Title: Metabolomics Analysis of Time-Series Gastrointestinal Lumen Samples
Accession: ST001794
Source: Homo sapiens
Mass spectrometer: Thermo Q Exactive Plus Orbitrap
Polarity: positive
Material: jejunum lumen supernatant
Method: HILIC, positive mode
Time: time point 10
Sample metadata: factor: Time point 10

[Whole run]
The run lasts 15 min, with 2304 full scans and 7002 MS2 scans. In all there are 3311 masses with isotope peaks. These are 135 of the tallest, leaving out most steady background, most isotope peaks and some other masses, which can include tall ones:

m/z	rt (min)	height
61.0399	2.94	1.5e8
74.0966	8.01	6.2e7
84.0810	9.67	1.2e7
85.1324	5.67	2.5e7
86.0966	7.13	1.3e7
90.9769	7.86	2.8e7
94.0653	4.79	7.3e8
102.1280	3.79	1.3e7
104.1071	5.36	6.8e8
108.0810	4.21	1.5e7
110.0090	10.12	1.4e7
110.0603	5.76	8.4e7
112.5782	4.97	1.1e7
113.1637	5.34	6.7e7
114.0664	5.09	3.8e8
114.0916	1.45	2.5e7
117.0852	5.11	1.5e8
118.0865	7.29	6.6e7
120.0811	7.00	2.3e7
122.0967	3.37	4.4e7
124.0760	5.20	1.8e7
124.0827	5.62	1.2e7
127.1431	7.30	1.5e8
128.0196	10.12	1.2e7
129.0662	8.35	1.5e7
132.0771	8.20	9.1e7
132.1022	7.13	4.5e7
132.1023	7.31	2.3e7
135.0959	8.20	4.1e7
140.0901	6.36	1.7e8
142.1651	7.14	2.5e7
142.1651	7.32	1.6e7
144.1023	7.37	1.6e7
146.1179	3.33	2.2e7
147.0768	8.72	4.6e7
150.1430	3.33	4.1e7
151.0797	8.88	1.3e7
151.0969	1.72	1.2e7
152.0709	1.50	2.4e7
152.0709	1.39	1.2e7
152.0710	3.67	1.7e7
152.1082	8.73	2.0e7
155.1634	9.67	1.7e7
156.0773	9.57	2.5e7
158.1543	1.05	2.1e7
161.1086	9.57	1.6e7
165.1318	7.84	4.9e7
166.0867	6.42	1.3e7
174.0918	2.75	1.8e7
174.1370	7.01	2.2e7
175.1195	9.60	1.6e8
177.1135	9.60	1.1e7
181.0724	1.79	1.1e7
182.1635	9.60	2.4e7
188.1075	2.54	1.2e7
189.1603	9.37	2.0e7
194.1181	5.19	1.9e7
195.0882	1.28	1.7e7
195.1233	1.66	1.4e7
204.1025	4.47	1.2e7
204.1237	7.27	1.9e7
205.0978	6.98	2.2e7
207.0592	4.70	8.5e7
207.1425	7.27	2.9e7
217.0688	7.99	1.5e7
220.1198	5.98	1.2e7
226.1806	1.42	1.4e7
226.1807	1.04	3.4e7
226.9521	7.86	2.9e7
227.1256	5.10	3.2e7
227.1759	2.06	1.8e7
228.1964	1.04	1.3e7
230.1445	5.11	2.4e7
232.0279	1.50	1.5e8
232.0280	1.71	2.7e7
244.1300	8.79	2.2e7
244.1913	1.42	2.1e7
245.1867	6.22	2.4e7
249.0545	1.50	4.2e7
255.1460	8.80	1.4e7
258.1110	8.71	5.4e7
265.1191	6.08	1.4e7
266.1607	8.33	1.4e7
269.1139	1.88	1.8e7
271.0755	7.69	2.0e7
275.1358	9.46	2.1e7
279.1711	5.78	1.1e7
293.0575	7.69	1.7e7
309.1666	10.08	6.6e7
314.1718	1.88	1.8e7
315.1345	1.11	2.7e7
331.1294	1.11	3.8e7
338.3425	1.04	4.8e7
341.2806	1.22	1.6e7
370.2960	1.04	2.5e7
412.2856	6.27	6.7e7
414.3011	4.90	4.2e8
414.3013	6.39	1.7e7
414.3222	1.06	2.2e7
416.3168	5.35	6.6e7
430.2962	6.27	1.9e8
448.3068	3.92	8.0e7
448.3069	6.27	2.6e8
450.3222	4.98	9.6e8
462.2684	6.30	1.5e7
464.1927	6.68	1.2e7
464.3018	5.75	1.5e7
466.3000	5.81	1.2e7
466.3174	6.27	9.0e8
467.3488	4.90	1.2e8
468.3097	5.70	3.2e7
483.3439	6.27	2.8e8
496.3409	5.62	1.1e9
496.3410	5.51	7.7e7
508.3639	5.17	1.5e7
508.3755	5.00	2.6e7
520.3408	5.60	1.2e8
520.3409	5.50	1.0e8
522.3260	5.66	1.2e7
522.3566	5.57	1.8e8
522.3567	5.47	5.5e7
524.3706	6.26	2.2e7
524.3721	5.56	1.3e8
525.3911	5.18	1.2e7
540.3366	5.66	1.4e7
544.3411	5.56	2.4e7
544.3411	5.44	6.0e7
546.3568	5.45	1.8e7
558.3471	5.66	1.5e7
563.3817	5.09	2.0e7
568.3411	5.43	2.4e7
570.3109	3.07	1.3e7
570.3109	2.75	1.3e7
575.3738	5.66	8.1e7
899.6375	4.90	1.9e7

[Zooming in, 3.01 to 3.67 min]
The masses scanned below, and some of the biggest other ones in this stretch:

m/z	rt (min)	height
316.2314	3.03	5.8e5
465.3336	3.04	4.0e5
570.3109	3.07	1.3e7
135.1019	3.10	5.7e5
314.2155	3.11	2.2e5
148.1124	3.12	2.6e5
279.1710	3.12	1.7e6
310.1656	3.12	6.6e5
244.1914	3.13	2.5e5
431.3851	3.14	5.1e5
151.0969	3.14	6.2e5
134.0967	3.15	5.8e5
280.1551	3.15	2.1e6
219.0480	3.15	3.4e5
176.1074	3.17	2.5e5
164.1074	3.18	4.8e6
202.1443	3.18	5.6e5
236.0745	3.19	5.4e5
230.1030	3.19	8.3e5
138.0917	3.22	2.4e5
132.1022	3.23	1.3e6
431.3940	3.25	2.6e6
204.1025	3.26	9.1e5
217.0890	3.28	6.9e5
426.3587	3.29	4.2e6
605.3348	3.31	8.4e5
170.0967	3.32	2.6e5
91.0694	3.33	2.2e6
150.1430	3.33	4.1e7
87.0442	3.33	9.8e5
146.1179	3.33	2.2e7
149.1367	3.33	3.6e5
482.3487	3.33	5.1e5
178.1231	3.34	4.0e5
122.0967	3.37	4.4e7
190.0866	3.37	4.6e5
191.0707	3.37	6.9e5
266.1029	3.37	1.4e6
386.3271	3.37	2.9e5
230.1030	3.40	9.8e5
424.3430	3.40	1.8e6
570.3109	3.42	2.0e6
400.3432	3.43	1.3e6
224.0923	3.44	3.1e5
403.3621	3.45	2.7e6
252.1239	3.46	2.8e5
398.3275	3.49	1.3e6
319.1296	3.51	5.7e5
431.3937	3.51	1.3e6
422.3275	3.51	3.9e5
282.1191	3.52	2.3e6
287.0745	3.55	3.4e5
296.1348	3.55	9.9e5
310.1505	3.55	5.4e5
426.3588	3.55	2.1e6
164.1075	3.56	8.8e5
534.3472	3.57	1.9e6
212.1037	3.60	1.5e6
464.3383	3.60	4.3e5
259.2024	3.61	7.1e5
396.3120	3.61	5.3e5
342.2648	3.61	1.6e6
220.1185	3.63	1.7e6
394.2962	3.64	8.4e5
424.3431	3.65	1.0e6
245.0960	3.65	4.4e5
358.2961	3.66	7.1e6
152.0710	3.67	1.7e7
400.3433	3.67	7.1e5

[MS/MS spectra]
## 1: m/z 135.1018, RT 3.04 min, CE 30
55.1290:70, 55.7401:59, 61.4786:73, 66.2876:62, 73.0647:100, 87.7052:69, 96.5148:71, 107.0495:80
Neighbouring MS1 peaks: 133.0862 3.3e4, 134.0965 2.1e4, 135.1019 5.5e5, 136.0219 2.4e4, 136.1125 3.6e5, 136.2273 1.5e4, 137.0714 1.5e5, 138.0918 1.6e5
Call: Best ion formula, uncertain: C6H15O3+. This scan alone may not settle the call. Some main peaks are unassigned, so the spectrum may be mixed.

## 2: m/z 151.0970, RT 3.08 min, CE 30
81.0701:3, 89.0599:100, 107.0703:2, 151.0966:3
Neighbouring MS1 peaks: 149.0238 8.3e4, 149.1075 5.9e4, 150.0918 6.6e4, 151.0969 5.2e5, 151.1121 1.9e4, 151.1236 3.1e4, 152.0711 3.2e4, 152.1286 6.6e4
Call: Likely formula C6H14O4 ([M+H]+, ion C6H15O4+). (p = 0.82).
Fragment ions: 89.0599: C4H9O2+ (C2H6O2 lost) | 151.0966: C6H15O4+ (precursor)
Possible structures for C6H14O4 [M+H]+ (probability): Triethylene glycol, OCCOCCOCCO (0.41) | something else (0.59)

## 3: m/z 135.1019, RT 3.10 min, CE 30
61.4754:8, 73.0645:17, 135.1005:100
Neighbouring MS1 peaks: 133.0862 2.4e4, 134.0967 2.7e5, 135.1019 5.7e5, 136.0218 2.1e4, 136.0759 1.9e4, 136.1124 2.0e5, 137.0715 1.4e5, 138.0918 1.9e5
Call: Composition C6H15O3+; not identified further. This scan alone may not settle the call. (p = 0.98).
Fragment ions: 73.0645: C4H9O+ (C2H6O2 lost) | 135.1005: C6H15O3+ (precursor)
Possible structures for C6H14O3 [M+H]+ (probability): 2-(2-Ethoxyethoxy)ethanol, CCOCCOCCO (0.13) | something else (0.87)

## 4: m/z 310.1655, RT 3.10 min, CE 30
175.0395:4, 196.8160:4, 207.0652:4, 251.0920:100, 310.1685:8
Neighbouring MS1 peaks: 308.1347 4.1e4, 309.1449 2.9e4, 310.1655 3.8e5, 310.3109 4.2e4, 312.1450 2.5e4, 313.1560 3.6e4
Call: C16H24NO5, seen as [M]+; assigned to Sinapine, COc1cc(C=CC(=O)OCC[N+](C)(C)C)cc(OC)c1O. (p = 0.94). Likely class: Cinnamic acids and derivatives.
Fragment ions: 207.0652: C11H11O4+ (*C(=O)C=Cc1cc(OC)c(O)c(OC)c1) | 251.0920: C13H15O5+ (*CCOC(=O)C=Cc1cc(OC)c(O)c(OC)c1) | 310.1685: C16H24NO5+ (precursor)
Possible structures for C16H24NO5 [M]+ (probability): Sinapine, COc1cc(C=CC(=O)OCC[N+](C)(C)C)cc(OC)c1O (0.94) | something else (0.06)

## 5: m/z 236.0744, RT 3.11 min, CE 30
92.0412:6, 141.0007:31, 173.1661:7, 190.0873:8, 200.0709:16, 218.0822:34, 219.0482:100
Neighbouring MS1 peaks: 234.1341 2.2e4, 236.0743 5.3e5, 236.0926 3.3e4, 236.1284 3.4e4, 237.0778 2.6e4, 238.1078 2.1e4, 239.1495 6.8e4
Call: Likely Diphenylsulfone, O=S(=O)(c1ccccc1)c1ccccc1 (C12H10O2S, [M+NH4]+). (p = 0.88).
Fragment ions: 141.0007: C6H5O2S+ (*S(=O)(=O)c1ccccc1) | 190.0873: C11H12NO2+ (CH2S lost) | 200.0709: C12H10NO2+ | 219.0482: C12H11O2S+ (NH3 lost)
Possible structures for C12H10O2S [M+NH4]+ (probability): Diphenylsulfone, O=S(=O)(c1ccccc1)c1ccccc1 (0.88) | something else (0.12)

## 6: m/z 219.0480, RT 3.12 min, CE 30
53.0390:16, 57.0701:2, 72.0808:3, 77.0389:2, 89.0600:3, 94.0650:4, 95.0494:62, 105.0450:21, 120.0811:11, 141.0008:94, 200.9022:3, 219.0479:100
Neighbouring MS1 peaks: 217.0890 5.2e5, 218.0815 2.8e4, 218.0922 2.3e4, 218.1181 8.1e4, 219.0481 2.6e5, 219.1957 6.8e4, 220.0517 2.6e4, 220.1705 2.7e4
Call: Formula candidates: C12H11O2S+ 0.94. Under C12H11O2S+: assigned ions: 141.0008 C6H5O2S+, 95.0494 C6H7O+, 53.0390 C4H5+. Losses from the precursor: C6H6 to 141.0008.

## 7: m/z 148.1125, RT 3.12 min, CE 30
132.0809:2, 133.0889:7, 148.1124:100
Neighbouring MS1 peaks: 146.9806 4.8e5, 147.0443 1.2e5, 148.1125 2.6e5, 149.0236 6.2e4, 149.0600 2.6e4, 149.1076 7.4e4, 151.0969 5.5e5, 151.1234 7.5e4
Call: Likely formula C10H13N ([M+H]+, ion C10H14N+). (p = 0.88).
Fragment ions: 132.0809: C9H10N+ (CH4 lost) | 148.1124: C10H14N+ (precursor)

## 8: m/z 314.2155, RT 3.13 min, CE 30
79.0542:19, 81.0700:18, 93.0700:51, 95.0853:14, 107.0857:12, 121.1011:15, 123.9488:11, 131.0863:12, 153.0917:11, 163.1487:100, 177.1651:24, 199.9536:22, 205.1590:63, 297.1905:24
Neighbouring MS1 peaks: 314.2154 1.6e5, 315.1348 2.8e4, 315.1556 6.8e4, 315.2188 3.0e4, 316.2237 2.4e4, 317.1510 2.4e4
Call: Best ion formula, uncertain: C17H32NO2S+. (p = 0.74).
Fragment ions: 79.0542: C6H7+ | 81.0700: C6H9+ | 93.0700: C7H9+ | 95.0853: C7H11+ | 107.0857: C8H11+ | 121.1011: C9H13+ | 131.0863: C10H11+ | 153.0917: C9H13O2+ | 163.1487: C12H19+ | 177.1651: C13H21+ | 205.1590: C14H21O+

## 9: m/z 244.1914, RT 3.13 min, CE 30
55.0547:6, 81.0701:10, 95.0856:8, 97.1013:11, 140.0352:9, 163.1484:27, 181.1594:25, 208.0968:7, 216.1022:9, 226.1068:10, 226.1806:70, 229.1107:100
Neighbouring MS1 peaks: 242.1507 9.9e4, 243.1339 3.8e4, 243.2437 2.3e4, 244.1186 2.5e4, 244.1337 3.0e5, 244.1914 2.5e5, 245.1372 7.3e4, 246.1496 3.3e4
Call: Best ion formula, uncertain: C13H26NO3+. (p = 0.82) The spectrum may be mixed.
Fragment ions: 55.0547: C4H7+ | 81.0701: C6H9+ | 95.0856: C7H11+ | 97.1013: C7H13+ | 163.1484: C12H19+ | 181.1594: C12H21O+ (CH5NO2 lost) | 226.1806: C13H24NO2+ (H2O lost)
Possible structures for C13H25NO3 [M+H]+ (probability): 12-formamidododecanoic acid, O=CNCCCCCCCCCCCC(=O)O (0.09) | N-Undecanoylglycine, CCCCCCCCCCC(=O)NCC(=O)O (0.03) | something else (0.88)

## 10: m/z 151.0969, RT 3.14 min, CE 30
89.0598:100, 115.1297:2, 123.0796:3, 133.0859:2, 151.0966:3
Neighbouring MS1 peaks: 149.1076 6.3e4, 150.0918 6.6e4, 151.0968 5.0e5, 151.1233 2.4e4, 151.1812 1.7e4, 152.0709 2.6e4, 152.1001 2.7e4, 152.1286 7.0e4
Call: Likely Triethylene glycol, OCCOCCOCCO (C6H14O4, [M+H]+). (p = 0.81). Likely class: Organooxygen compounds.
Fragment ions: 89.0598: C4H9O2+ (*CCOCCO) | 151.0966: C6H15O4+ (precursor)
Possible structures for C6H14O4 [M+H]+ (probability): Triethylene glycol, OCCOCCOCCO (0.81) | something else (0.19)

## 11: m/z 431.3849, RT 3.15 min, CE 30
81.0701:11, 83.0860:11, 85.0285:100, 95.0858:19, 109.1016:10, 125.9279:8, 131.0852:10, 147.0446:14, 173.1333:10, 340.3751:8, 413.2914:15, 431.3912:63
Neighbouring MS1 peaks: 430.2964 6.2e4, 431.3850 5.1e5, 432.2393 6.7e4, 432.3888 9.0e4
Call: Low-mass fragments fit 173.1333 C13H17+, 109.1016 C8H13+, 95.0858 C7H11+, 85.0285 C4H5O2+, 83.0860 C6H11+, 81.0701 C6H9+.

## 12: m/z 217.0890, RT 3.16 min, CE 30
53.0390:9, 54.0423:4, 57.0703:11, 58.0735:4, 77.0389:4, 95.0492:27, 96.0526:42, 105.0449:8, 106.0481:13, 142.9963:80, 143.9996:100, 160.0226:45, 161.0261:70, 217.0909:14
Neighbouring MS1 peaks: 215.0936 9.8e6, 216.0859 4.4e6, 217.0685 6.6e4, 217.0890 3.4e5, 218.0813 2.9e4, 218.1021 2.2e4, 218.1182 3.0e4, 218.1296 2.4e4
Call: Likely magnesium adduct ion: MgC4H16N3O4Na+. (p = 0.55)

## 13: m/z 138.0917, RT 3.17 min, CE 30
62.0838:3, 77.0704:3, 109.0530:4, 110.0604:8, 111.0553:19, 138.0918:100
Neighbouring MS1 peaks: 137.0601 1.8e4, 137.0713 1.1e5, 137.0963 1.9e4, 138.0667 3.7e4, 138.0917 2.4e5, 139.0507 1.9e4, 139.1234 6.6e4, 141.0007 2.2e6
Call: Likely formula C8H11NO ([M+H]+, ion C8H12NO+).

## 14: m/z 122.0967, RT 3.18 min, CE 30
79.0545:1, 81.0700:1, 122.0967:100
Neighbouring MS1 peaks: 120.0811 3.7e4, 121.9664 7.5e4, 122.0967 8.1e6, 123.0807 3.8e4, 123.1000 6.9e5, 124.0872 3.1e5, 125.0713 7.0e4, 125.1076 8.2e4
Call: Composition C8H12N+; not identified further. This scan alone may not settle the call. (p = 0.98).
Fragment ions: 79.0545: C6H7+ (C2H5N lost) | 81.0700: C6H9+ (C2H3N lost) | 122.0967: C8H12N+ (precursor)

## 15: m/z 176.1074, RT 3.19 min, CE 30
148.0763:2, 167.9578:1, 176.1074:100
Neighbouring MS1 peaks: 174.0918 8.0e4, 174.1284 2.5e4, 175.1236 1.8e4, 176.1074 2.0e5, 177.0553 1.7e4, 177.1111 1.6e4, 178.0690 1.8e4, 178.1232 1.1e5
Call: Likely formula C11H13NO ([M+H]+, ion C11H14NO+). This scan alone may not settle the call. (p = 0.82).
Fragment ions: 148.0763: C9H10NO+ (C2H4 lost) | 176.1074: C11H14NO+ (precursor)

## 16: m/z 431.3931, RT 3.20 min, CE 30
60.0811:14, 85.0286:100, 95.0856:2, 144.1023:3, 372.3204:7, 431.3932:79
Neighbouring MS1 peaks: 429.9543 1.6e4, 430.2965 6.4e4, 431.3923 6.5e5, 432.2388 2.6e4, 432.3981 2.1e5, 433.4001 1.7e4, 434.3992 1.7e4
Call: Low-mass fragments fit 85.0286 C4H5O2+, 60.0811 C3H10N+.

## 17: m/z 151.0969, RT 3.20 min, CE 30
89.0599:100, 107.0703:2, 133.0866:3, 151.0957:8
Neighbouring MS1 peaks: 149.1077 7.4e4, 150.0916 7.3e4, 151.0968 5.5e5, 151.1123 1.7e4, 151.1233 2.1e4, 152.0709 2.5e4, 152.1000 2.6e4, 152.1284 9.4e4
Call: Likely Triethylene glycol, OCCOCCOCCO (C6H14O4, [M+H]+). (p = 0.81). Likely class: Organooxygen compounds.
Fragment ions: 89.0599: C4H9O2+ (*CCOCCO) | 151.0957: C6H15O4+ (precursor)
Possible structures for C6H14O4 [M+H]+ (probability): Triethylene glycol, OCCOCCOCCO (0.81) | something else (0.19)

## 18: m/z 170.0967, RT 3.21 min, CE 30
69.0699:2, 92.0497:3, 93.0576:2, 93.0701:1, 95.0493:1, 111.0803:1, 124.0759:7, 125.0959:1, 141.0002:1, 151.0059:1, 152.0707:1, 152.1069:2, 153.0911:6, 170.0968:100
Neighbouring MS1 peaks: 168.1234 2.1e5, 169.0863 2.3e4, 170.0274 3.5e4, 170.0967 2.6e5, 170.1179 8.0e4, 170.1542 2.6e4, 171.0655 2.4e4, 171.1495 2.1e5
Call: Composition C12H12N+; not identified further.

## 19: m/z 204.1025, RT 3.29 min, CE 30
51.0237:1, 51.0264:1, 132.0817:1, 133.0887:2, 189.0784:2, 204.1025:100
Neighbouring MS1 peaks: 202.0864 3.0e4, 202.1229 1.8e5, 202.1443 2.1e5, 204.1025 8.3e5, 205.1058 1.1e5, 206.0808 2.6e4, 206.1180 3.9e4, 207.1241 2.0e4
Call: Composition C12H14NO2+; not identified further. (p = 1.00).
Fragment ions: 51.0237: C4H3+ | 132.0817: C9H10N+ (C3H4O2 lost) | 189.0784: C11H11NO2+• | 204.1025: C12H14NO2+ (precursor)
Possible structures for C12H13NO2 [M+H]+ (probability): 7-(Dimethylamino)-4-methylcoumarin, Cc1cc(=O)oc2cc(N(C)C)ccc12 (0.38) | something else (0.62)

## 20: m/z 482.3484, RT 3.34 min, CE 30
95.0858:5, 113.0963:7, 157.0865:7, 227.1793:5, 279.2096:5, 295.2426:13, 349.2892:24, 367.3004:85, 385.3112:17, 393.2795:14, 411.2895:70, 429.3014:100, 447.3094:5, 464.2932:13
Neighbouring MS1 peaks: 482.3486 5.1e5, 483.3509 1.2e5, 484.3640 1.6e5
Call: Likely formula C27H44O6 ([M+NH4]+, ion C27H48NO6+). (p = 0.92). Likely class: Steroids and steroid derivatives.
Fragment ions: 95.0858: C7H11+ | 113.0963: C7H13O+ | 157.0865: C8H13O3+ | 227.1793: C17H23+ | 349.2892: C26H37+ | 367.3004: C26H39O+ | 385.3112: C26H41O2+ | 393.2795: C27H37O2+ | 411.2895: C27H39O3+ | 429.3014: C27H41O4+ (2 H2O + NH3 lost)
Possible structures for C27H44O6 [M+NH4]+ (probability): CC(C(=O)O)C(=O)CCC(C)C1CCC2C3C(O)CC4CC(O)CCC4(C)C3CC(O)C12C (in silico) (0.09) | CC(CC=CC(CO)C(=O)O)C1CCC2C3C(O)CC4CC(O)CCC4(C)C3CC(O)C12C (0.04) | something else (0.87)

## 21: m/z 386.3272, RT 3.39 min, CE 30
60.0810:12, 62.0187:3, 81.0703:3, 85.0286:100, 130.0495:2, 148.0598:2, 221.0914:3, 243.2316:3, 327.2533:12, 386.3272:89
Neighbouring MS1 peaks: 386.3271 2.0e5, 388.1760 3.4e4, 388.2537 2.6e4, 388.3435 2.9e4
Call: acylcarnitine; CAR 15:0; C22H43NO4; [M+H]+. Branching and the place of the chain on the backbone are not determined.
Fragment ions: 60.0810: C3H10N+ | 85.0286: C4H5O2+ | 327.2533: C19H35O4+ (C3H9N lost) | 386.3272: C22H44NO4+ (precursor)

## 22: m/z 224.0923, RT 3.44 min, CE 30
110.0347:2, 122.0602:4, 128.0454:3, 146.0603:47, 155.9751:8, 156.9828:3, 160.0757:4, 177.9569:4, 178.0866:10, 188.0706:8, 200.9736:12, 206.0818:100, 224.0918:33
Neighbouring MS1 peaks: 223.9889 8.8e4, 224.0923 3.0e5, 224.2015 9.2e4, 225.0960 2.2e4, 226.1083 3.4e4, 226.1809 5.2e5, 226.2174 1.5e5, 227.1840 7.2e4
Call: Likely formula C11H13NO4 ([M+H]+, ion C11H14NO4+). (p = 0.87).
Fragment ions: 146.0603: C9H8NO+ (C2H6O3 lost) | 178.0866: C10H12NO2+ (CH2O2 lost) | 188.0706: C11H10NO2+ (2 H2O lost) | 206.0818: C11H12NO3+ (H2O lost) | 224.0918: C11H14NO4+ (precursor)

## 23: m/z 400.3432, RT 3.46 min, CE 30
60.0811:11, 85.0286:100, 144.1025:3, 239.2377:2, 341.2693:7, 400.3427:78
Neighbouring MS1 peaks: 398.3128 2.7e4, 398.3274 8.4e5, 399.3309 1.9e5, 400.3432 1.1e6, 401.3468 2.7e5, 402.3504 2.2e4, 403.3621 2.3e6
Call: Composition C23H46NO4+; not identified further. (p = 1.00). Likely class: Fatty Acyls.
Fragment ions: 60.0811: C3H10N+ | 85.0286: C4H5O2+ | 341.2693: C20H37O4+ (C3H9N lost) | 400.3427: C23H46NO4+ (precursor)

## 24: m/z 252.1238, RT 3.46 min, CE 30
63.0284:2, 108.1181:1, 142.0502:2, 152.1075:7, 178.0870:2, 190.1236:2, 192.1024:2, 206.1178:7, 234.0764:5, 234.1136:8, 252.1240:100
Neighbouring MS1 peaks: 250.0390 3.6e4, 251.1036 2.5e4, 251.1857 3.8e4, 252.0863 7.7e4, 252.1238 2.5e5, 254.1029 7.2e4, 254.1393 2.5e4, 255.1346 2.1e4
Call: Composition C13H18NO4+; not identified further. (p = 1.00).
Fragment ions: 142.0502: C6H8NO3+ | 152.1075: C9H14NO+ | 178.0870: C10H12NO2+ (C3H6O2 lost) | 190.1236: C12H16NO+ (CH2O3 lost) | 192.1024: C11H14NO2+ (C2H4O2 lost) | 206.1178: C12H16NO2+ (CH2O2 lost) | 234.1136: C13H16NO3+ (H2O lost) | 252.1240: C13H18NO4+ (precursor)

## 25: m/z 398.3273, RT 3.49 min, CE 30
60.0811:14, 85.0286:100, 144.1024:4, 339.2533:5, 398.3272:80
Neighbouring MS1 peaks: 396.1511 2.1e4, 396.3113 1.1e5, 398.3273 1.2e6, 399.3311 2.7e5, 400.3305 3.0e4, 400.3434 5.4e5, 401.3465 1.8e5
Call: Composition C23H44NO4+; not identified further. (p = 1.00). Likely class: Fatty Acyls.
Fragment ions: 60.0811: C3H10N+ | 85.0286: C4H5O2+ | 339.2533: C20H35O4+ (C3H9N lost) | 398.3272: C23H44NO4+ (precursor)

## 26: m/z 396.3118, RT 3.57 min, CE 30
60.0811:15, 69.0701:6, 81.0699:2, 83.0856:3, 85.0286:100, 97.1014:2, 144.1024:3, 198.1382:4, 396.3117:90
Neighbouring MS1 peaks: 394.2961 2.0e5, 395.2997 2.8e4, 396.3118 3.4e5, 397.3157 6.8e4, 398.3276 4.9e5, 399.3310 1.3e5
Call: Composition C23H42NO4+; not identified further. (p = 1.00). Likely class: Fatty Acyls.
Fragment ions: 60.0811: C3H10N+ | 69.0701: C5H9+ | 85.0286: C4H5O2+ | 396.3117: C23H42NO4+ (precursor)

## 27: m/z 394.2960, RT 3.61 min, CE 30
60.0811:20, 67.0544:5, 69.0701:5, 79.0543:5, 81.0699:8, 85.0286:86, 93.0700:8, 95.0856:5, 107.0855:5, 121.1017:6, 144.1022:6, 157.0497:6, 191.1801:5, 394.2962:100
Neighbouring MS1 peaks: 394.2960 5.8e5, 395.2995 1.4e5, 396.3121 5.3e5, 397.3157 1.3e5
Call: Composition C23H40NO4+; not identified further. (p = 1.00). Likely class: Fatty Acyls.
Fragment ions: 60.0811: C3H10N+ | 67.0544: C5H7+ | 69.0701: C5H9+ | 79.0543: C6H7+ | 81.0699: C6H9+ | 85.0286: C4H5O2+ | 93.0700: C7H9+ | 95.0856: C7H11+ | 107.0855: C8H11+ | 121.1017: C9H13+ | 144.1022: C7H14NO2+ | 157.0497: C7H9O4+ | 191.1801: C14H23+ | 394.2962: C23H40NO4+ (precursor)

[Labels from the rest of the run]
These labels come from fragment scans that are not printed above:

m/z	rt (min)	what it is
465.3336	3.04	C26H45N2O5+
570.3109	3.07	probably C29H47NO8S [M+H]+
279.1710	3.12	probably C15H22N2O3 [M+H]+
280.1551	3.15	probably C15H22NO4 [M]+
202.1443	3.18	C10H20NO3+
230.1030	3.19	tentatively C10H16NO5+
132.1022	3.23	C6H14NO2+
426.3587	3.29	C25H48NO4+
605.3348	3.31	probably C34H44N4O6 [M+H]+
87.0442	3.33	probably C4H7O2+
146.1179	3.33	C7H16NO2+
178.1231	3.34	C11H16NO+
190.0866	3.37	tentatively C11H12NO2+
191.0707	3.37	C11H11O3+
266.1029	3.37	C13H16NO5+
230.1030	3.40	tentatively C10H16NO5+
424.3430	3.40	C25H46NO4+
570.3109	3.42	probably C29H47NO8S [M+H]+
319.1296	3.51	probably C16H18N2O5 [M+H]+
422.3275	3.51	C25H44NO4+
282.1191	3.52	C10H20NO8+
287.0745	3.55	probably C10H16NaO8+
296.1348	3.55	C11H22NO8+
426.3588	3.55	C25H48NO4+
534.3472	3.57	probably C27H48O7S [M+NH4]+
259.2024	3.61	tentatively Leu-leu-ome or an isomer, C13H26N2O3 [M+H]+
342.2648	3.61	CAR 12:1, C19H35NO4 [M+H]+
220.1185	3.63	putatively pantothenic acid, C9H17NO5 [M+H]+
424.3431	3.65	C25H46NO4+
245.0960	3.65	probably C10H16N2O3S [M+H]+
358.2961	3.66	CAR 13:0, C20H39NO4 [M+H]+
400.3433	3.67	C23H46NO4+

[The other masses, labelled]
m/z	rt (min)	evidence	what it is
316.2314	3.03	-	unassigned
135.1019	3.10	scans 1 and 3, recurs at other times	tentatively C6H15O3+ (the spectrum may be mixed) (perhaps background, or a peak's tail)
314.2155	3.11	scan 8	tentatively C17H32NO2S+
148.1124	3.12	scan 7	probably C10H13N [M+H]+
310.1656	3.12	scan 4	Sinapine, C16H24NO5 [M]+
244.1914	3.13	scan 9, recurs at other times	tentatively C13H26NO3+ (the spectrum may be mixed) (perhaps background, or a peak's tail)
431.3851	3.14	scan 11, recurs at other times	unassigned (perhaps background, or a peak's tail)
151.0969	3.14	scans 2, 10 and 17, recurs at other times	likely Triethylene glycol, C6H14O4 [M+H]+, usually a lab contaminant (perhaps background, or a peak's tail)
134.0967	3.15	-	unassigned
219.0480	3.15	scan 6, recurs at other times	unassigned (perhaps background, or a peak's tail)
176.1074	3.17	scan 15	probably C11H13NO [M+H]+
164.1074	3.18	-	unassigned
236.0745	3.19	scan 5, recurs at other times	likely Diphenylsulfone, C12H10O2S [M+NH4]+, usually a lab contaminant (perhaps background, or a peak's tail)
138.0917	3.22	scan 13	probably C8H11NO [M+H]+
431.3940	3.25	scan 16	unassigned
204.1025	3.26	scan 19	C12H14NO2+
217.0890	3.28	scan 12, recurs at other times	probably a magnesium adduct ion (perhaps background, or a peak's tail)
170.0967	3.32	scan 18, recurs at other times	probably C12H12N+ (perhaps background, or a peak's tail)
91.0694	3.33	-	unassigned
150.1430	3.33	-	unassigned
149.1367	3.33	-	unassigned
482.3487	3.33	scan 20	probably C27H44O6 [M+NH4]+
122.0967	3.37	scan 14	probably C8H12N+
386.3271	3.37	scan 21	CAR 15:0, C22H43NO4 [M+H]+
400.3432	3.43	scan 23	C23H46NO4+
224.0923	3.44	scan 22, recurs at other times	probably C11H13NO4 [M+H]+ (perhaps background, or a peak's tail)
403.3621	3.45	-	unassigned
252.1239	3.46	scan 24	C13H18NO4+
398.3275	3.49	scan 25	C23H44NO4+
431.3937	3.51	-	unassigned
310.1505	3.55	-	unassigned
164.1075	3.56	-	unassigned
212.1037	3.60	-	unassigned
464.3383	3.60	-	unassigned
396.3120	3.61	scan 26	C23H42NO4+
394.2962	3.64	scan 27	C23H40NO4+
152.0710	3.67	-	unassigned